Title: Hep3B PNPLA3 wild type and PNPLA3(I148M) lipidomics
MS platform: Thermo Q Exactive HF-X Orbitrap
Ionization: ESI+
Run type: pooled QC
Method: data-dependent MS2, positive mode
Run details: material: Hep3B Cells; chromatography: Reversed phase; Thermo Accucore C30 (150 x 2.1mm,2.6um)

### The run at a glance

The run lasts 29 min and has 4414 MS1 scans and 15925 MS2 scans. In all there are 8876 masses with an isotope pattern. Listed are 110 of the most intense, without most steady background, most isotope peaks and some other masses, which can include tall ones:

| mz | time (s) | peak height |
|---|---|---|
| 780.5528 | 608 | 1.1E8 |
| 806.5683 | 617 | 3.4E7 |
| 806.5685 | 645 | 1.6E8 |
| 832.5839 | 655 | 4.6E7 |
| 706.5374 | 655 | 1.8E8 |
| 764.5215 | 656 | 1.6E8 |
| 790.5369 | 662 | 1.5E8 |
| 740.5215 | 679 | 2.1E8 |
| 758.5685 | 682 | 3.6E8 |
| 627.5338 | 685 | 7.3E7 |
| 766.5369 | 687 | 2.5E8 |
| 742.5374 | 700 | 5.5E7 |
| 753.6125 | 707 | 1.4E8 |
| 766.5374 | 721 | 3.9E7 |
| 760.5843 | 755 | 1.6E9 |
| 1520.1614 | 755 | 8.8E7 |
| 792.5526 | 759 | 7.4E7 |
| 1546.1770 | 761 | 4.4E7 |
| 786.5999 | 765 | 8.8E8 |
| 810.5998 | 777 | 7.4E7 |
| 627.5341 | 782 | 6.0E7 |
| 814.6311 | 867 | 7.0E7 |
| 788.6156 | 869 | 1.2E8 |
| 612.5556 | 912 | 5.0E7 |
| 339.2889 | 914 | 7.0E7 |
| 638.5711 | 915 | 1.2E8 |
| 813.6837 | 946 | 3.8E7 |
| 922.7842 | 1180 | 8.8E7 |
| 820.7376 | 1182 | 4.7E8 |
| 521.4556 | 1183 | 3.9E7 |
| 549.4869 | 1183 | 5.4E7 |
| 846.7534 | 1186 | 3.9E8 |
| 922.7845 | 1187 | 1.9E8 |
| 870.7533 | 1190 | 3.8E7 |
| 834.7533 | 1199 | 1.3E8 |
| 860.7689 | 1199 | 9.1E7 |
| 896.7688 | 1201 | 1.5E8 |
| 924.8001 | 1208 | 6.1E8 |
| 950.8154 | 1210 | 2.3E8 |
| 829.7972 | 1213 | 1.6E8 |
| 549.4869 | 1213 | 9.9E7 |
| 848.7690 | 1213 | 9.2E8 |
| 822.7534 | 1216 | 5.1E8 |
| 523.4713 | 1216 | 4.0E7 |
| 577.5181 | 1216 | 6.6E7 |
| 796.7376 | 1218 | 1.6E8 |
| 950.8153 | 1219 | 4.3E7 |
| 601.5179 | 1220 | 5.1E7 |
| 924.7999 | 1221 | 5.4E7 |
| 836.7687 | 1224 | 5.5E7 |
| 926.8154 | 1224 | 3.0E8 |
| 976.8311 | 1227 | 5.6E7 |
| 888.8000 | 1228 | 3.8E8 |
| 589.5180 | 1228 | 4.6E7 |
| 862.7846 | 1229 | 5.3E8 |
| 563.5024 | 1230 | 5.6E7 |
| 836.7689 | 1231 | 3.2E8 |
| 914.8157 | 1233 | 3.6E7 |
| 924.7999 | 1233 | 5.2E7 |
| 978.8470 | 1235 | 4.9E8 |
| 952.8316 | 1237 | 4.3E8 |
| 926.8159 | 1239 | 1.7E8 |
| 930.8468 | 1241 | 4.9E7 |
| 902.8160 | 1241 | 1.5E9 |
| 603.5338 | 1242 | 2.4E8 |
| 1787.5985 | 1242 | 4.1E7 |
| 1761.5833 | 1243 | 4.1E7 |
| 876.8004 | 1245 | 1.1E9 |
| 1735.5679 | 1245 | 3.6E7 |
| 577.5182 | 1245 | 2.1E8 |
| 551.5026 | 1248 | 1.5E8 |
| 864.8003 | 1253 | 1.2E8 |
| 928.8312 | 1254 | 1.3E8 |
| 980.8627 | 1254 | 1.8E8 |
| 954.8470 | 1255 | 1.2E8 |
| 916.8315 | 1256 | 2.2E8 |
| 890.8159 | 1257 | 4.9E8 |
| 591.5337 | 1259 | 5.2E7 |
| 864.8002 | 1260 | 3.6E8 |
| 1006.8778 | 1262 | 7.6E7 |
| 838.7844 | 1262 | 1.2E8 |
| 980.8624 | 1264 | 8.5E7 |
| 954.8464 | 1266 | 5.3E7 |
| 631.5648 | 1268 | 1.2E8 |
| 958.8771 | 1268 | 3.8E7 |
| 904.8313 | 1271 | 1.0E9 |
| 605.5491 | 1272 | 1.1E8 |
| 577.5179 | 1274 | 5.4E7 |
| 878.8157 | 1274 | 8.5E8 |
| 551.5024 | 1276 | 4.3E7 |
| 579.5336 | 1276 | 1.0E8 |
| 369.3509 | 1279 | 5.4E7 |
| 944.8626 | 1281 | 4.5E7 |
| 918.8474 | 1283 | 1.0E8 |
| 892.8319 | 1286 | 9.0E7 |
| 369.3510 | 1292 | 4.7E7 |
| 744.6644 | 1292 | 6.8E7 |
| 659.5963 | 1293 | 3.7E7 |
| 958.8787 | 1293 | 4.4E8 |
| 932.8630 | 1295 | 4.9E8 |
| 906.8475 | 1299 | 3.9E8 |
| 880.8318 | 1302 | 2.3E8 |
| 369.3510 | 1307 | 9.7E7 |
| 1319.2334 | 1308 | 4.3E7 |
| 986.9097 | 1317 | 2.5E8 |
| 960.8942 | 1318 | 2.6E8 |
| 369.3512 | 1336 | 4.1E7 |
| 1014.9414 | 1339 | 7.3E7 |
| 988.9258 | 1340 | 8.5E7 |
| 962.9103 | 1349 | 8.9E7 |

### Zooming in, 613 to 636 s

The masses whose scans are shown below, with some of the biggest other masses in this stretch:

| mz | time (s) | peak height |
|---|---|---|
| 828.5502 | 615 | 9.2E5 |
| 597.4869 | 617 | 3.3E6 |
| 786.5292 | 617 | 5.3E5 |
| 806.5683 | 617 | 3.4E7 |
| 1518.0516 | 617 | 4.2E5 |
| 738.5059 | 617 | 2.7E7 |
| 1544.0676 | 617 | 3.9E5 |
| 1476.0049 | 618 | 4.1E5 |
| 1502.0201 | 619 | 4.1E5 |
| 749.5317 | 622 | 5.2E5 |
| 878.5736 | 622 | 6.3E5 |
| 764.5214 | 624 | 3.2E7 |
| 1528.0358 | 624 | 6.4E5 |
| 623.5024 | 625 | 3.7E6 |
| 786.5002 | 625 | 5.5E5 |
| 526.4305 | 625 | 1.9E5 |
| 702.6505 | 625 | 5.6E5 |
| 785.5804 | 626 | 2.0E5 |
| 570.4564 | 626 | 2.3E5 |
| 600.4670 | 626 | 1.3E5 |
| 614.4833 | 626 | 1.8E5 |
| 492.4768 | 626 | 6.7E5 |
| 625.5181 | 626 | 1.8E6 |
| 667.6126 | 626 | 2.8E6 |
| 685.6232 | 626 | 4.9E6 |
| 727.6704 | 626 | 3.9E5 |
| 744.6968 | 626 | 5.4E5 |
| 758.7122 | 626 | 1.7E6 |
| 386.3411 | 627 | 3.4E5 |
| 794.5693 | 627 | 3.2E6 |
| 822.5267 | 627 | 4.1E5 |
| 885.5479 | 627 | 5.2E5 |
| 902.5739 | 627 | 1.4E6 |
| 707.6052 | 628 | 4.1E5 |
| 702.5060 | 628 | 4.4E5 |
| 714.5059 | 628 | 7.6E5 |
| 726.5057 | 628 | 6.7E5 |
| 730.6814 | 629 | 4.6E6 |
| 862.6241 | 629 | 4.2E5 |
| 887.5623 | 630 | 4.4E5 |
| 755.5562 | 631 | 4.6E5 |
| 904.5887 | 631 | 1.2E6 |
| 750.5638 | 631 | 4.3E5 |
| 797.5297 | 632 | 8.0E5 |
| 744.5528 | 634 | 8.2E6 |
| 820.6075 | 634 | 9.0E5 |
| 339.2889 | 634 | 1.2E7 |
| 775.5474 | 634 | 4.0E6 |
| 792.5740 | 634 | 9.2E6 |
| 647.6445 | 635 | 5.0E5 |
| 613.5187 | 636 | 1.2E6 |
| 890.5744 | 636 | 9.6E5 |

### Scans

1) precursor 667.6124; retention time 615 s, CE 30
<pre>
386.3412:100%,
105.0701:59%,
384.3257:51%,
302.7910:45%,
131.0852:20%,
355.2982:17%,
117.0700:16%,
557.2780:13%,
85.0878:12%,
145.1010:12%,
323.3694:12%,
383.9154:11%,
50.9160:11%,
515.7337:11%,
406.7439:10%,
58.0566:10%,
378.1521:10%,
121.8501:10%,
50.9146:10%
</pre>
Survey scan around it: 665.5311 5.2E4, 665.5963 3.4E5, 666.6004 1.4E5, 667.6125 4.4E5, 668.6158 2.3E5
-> Ion formula probably C44H79N2O2+. A better scan would help confirm this.

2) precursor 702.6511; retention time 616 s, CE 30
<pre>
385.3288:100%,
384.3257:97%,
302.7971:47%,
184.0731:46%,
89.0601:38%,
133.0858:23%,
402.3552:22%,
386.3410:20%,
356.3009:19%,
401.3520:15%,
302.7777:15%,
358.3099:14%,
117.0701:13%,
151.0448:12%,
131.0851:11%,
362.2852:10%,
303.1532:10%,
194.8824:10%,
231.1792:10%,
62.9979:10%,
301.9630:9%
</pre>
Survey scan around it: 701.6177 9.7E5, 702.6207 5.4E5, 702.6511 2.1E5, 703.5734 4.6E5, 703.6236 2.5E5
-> No formula scored well. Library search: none. The spectrum may be mixed.

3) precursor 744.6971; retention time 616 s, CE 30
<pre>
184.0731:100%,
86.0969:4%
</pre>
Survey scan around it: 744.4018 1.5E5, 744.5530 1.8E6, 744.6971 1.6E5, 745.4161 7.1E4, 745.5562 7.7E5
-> Candidate ion formulas, none certain: C45H95NO4P+ 0.11. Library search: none. The spectrum may be mixed.

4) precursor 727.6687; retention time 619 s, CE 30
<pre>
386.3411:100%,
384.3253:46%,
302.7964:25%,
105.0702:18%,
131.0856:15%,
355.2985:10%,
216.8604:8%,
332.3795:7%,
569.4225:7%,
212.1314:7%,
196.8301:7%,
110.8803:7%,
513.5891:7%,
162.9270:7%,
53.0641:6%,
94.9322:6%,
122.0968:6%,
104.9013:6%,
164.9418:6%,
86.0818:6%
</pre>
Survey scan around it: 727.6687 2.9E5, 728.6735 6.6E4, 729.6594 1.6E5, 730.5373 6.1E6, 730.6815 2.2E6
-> No formula scored well. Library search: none.

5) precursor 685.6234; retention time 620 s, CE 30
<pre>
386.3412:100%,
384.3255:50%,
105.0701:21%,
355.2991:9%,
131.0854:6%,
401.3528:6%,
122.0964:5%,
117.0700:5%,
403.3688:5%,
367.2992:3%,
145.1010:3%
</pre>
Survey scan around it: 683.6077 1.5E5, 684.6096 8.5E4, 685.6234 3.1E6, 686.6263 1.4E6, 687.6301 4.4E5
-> Ion formula probably C44H81N2O3+.

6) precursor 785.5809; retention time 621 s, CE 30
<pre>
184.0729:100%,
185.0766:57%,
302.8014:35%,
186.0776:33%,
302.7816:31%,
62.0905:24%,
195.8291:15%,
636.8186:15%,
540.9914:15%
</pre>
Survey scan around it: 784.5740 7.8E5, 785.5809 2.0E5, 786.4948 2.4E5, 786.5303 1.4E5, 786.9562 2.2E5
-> Ion formula probably C43H82N2O8P+. A better scan would help confirm this.

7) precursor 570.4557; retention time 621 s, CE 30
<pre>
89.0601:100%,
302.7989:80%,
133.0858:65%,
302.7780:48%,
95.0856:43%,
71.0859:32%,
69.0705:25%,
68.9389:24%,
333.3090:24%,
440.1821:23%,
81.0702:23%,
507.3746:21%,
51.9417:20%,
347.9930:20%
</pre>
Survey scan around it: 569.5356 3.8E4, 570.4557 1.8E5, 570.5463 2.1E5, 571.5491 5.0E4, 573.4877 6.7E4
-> Ion formula probably C29H64NO9+. The call may need more than this one scan. The spectrum may be mixed.
Candidates for C29H60O9 [M+NH4]+, with the chance of each:
CCCCCCCCCCCCCOCCOCCOCCOCCOCCOCCOCCOCCO 0.14
other 0.86
Peak formulas, by exact mass:
m/z 133.0858 C6H13O3+
m/z 95.0856 C7H11+
m/z 89.0601 C4H9O2+
m/z 81.0702 C6H9+
m/z 71.0859 C5H11+
m/z 69.0705 C5H9+

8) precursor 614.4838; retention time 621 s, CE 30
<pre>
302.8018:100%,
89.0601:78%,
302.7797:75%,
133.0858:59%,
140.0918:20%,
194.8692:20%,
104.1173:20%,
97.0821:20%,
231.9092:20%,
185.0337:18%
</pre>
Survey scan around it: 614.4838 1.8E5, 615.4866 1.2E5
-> No formula scored well. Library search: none.

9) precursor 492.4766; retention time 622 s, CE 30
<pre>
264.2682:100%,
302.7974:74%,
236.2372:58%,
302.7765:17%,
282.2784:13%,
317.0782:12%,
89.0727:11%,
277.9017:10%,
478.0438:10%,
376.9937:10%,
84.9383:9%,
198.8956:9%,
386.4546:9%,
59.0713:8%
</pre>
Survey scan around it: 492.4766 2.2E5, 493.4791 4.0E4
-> Cer 32:1;O2, C32H63NO3, [M+H-H2O]+; ceramide by its class-specific fragments. Only the total of carbons and double bonds is known.
Peak formulas, by exact mass:
m/z 264.2682 C18H34N+
m/z 236.2372 C16H30N+

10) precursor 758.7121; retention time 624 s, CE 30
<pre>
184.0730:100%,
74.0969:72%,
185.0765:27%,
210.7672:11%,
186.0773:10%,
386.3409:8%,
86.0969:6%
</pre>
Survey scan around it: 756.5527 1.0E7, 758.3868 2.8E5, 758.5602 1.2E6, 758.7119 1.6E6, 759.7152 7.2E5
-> No formula scored well. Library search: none.

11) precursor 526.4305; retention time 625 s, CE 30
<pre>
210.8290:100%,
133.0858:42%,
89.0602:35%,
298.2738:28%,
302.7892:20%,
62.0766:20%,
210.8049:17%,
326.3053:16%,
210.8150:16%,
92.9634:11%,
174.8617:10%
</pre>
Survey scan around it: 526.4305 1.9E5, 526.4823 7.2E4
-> No formula scored well. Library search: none.

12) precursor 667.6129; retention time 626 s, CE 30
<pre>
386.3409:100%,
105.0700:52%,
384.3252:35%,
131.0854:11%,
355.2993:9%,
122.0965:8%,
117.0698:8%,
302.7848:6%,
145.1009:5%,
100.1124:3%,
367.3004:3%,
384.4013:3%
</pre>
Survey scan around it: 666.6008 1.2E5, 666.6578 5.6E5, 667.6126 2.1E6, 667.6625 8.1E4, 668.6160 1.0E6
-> Comes out with scan 5, and together they fit one molecule, C44H80N2O3, as [M+H]+ there and [M+H-H2O]+ here. That would make the ion C44H79N2O2+.

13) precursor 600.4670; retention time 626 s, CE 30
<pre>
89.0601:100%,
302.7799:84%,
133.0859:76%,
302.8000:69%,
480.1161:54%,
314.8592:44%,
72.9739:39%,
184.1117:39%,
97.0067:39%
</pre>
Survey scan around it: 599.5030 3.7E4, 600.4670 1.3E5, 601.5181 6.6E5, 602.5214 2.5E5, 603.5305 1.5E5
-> The ion is C30H66NO10+. Much of the strong signal is not assigned to this ion.

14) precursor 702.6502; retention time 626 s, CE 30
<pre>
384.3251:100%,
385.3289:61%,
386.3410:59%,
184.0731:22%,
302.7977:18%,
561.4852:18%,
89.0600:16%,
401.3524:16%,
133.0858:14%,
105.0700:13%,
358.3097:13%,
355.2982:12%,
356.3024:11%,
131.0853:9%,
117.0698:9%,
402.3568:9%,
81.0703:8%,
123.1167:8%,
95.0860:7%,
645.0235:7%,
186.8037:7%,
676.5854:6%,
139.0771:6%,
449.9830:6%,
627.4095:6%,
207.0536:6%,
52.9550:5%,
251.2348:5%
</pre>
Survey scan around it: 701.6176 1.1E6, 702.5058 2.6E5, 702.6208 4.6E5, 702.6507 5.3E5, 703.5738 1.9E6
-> No formula scored well. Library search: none. The spectrum may be mixed.

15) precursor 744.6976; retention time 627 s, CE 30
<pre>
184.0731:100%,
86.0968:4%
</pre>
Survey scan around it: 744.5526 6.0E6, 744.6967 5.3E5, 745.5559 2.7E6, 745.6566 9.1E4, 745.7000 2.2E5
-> Candidate ion formulas, none certain: C45H95NO4P+ 0.31. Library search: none. The spectrum may be mixed.

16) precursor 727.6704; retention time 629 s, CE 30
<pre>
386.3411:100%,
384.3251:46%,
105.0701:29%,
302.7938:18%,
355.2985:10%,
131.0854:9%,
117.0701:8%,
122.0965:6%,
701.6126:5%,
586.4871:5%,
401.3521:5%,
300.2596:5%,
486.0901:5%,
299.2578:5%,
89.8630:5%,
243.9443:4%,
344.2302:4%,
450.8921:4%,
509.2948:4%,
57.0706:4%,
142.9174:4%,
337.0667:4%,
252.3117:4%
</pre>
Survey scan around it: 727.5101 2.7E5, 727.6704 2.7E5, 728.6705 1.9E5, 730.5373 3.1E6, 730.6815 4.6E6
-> No formula scored well. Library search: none. The spectrum may be mixed.

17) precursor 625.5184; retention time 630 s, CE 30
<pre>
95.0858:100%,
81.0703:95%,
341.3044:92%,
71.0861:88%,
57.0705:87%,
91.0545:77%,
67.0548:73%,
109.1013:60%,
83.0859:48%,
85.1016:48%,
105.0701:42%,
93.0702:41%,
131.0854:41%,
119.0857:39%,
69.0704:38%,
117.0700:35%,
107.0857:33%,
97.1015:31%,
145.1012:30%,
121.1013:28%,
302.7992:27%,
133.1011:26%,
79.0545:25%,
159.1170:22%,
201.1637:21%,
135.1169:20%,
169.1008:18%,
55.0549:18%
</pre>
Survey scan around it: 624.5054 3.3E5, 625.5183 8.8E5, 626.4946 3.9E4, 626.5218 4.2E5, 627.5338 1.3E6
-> Ion formula probably C41H69O4+.
Peak formulas, by exact mass:
m/z 201.1637 C15H21+
m/z 169.1008 C13H13+
m/z 159.1170 C12H15+
m/z 145.1012 C11H13+
m/z 135.1169 C10H15+
m/z 133.1011 C10H13+
m/z 131.0854 C10H11+
m/z 121.1013 C9H13+
m/z 119.0857 C9H11+
m/z 117.0700 C9H9+
m/z 109.1013 C8H13+
m/z 107.0857 C8H11+
m/z 105.0701 C8H9+
m/z 97.1015 C7H13+
m/z 95.0858 C7H11+
m/z 93.0702 C7H9+
m/z 91.0545 C7H7+
m/z 85.1016 C6H13+
m/z 83.0859 C6H11+
m/z 81.0703 C6H9+
m/z 79.0545 C6H7+
m/z 71.0861 C5H11+
m/z 69.0704 C5H9+
m/z 67.0548 C5H7+
m/z 57.0705 C4H9+
m/z 55.0549 C4H7+

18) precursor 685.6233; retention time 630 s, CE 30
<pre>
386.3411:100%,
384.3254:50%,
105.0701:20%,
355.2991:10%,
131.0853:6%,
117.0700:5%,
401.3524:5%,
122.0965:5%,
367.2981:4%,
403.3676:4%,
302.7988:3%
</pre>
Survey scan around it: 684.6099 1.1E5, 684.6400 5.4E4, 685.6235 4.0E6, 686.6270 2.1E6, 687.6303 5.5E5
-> Ion formula probably C44H81N2O3+.

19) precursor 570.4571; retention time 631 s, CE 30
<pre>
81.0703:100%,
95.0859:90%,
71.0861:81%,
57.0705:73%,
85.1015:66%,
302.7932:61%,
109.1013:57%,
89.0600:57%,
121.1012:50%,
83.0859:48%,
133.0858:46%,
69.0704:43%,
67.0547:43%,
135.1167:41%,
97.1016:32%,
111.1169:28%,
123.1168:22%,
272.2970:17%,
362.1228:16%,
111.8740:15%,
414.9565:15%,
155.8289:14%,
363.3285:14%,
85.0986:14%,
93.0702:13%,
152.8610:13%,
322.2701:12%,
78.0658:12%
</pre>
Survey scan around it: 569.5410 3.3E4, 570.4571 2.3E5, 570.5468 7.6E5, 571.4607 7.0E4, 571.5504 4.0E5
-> Ion formula probably C29H64NO9+. The call may need more than this one scan. The spectrum may be mixed.
Candidates for C29H60O9 [M+NH4]+, with the chance of each:
CCCCCCCCCCCCCOCCOCCOCCOCCOCCOCCOCCOCCO 0.15
other 0.85
Peak formulas, by exact mass:
m/z 135.1167 C10H15+
m/z 133.0858 C6H13O3+
m/z 123.1168 C9H15+
m/z 121.1012 C9H13+
m/z 111.1169 C8H15+
m/z 109.1013 C8H13+
m/z 97.1016 C7H13+
m/z 95.0859 C7H11+
m/z 93.0702 C7H9+
m/z 89.0600 C4H9O2+
m/z 85.1015 C6H13+
m/z 83.0859 C6H11+
m/z 81.0703 C6H9+
m/z 71.0861 C5H11+
m/z 69.0704 C5H9+
m/z 67.0547 C5H7+
m/z 57.0705 C4H9+

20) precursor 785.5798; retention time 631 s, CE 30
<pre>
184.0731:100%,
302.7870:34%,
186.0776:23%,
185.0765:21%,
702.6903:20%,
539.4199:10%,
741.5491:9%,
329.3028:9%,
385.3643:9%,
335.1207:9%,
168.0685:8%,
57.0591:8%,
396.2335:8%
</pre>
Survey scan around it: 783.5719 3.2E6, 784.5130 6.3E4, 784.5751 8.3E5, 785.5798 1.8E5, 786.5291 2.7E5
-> C43H82N2O8P+; most likely C43H78NO8P as [M+NH4]+. No structure assigned.
Peak formulas, by exact mass:
m/z 539.4199 C27H60N2O6P+
m/z 396.2335 C28H30NO+
m/z 184.0731 C5H15NO4P+

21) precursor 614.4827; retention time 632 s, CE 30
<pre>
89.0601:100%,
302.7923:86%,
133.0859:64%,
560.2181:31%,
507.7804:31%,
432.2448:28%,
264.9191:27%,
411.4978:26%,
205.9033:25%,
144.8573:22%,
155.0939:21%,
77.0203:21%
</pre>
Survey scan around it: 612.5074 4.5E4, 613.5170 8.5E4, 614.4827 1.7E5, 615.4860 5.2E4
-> Ion formula probably C31H68NO10+. Much of the strong signal is not assigned to this ion.

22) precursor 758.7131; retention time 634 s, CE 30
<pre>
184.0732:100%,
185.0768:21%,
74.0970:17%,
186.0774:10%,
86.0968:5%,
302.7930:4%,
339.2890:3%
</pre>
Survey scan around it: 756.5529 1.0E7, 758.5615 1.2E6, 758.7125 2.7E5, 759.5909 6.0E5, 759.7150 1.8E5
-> Candidate ion formulas, none certain: C51H93NNaO+ 0.40; C46H97NO4P+ 0.16. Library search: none. The spectrum may be mixed.

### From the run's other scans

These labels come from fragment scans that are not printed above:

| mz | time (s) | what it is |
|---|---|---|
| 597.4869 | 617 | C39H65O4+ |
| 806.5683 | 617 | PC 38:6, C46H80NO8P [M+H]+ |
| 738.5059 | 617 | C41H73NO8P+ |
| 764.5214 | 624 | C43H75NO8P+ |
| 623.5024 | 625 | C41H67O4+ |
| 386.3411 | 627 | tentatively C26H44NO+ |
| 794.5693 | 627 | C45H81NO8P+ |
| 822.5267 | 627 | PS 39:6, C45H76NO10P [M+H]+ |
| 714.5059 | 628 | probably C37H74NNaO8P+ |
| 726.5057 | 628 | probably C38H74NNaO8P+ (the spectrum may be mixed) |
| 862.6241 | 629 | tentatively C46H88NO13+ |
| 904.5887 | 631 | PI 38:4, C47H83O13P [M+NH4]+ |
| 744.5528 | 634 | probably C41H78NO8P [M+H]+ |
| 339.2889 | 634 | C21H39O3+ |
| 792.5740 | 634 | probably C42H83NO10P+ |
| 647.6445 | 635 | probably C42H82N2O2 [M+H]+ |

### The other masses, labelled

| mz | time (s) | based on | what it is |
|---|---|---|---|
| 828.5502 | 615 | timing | probably [M+Na]+ of the molecule that gives 806.5683 (PC 38:6) |
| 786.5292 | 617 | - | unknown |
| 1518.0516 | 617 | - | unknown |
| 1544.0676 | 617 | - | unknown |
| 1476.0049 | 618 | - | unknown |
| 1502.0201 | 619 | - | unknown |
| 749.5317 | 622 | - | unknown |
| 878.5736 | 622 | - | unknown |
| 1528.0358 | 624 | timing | probably [2M+H]+ of the molecule that gives 764.5214 (C43H74NO8P) |
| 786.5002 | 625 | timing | probably [M+Na]+ of the molecule that gives 764.5214 (C43H74NO8P) |
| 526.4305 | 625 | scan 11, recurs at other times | unknown (perhaps background, or a peak's tail) |
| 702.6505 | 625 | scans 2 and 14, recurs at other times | unknown (perhaps background, or a peak's tail) |
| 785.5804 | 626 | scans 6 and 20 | probably C43H78NO8P [M+NH4]+ |
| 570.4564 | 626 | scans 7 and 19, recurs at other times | tentatively C29H64NO9+ (the spectrum may be mixed) (perhaps background, or a peak's tail) |
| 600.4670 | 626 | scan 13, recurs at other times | probably C30H66NO10+ (the spectrum may be mixed) (perhaps background, or a peak's tail) |
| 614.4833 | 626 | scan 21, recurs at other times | tentatively C31H68NO10+ (the spectrum may be mixed) (perhaps background, or a peak's tail) |
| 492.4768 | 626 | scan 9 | Cer 32:1;O2, C32H63NO3 [M+H-H2O]+ |
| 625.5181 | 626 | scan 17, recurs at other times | tentatively C41H69O4+ (perhaps background, or a peak's tail) |
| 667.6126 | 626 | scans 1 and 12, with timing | probably [M+H-H2O]+ of the molecule that gives 685.6232 (tentatively C44H80N2O3) |
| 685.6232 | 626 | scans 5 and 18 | tentatively C44H81N2O3+, which with 707.6052 and 667.6126 fits [M+H]+ of C44H80N2O3 |
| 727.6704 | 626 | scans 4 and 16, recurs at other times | unknown (perhaps background, or a peak's tail) |
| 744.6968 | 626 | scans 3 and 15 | unknown |
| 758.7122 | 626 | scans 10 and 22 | unknown |
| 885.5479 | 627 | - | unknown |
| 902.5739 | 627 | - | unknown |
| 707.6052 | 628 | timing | probably [M+Na]+ of the molecule that gives 685.6232 (tentatively C44H80N2O3) |
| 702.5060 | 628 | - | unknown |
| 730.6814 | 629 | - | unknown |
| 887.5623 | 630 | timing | probably [M+H]+ of the molecule that gives 904.5887 (PI 38:4) |
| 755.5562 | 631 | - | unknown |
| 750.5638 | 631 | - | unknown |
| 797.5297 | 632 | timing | probably [M+Na]+ of the molecule that gives 792.5740 (C42H79O10P) |
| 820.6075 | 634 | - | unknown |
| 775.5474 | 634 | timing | probably [M+H]+ of the molecule that gives 792.5740 (C42H79O10P) |
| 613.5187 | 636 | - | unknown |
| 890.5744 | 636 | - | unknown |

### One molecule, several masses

- At 617 s, 2 masses probably come from one molecule, PC 38:6 (C46H80NO8P): 806.5683 [M+H]+ and 828.5502 [M+Na]+.
- At 624 s, 3 masses probably come from one molecule, C43H74NO8P: 764.5214 [M+H]+, 786.5002 [M+Na]+ and 1528.0358 [2M+H]+.
- At 626 s, 3 masses probably come from one molecule, C44H80N2O3: 685.6232 [M+H]+, 707.6052 [M+Na]+ and 667.6126 [M+H-H2O]+.
- At 631 s, 2 masses probably come from one molecule, PI 38:4 (C47H83O13P): 904.5887 [M+NH4]+ and 887.5623 [M+H]+.
- At 634 s, 3 masses probably come from one molecule, C42H79O10P: 792.5740 [M+NH4]+, 775.5474 [M+H]+ and 797.5297 [M+Na]+.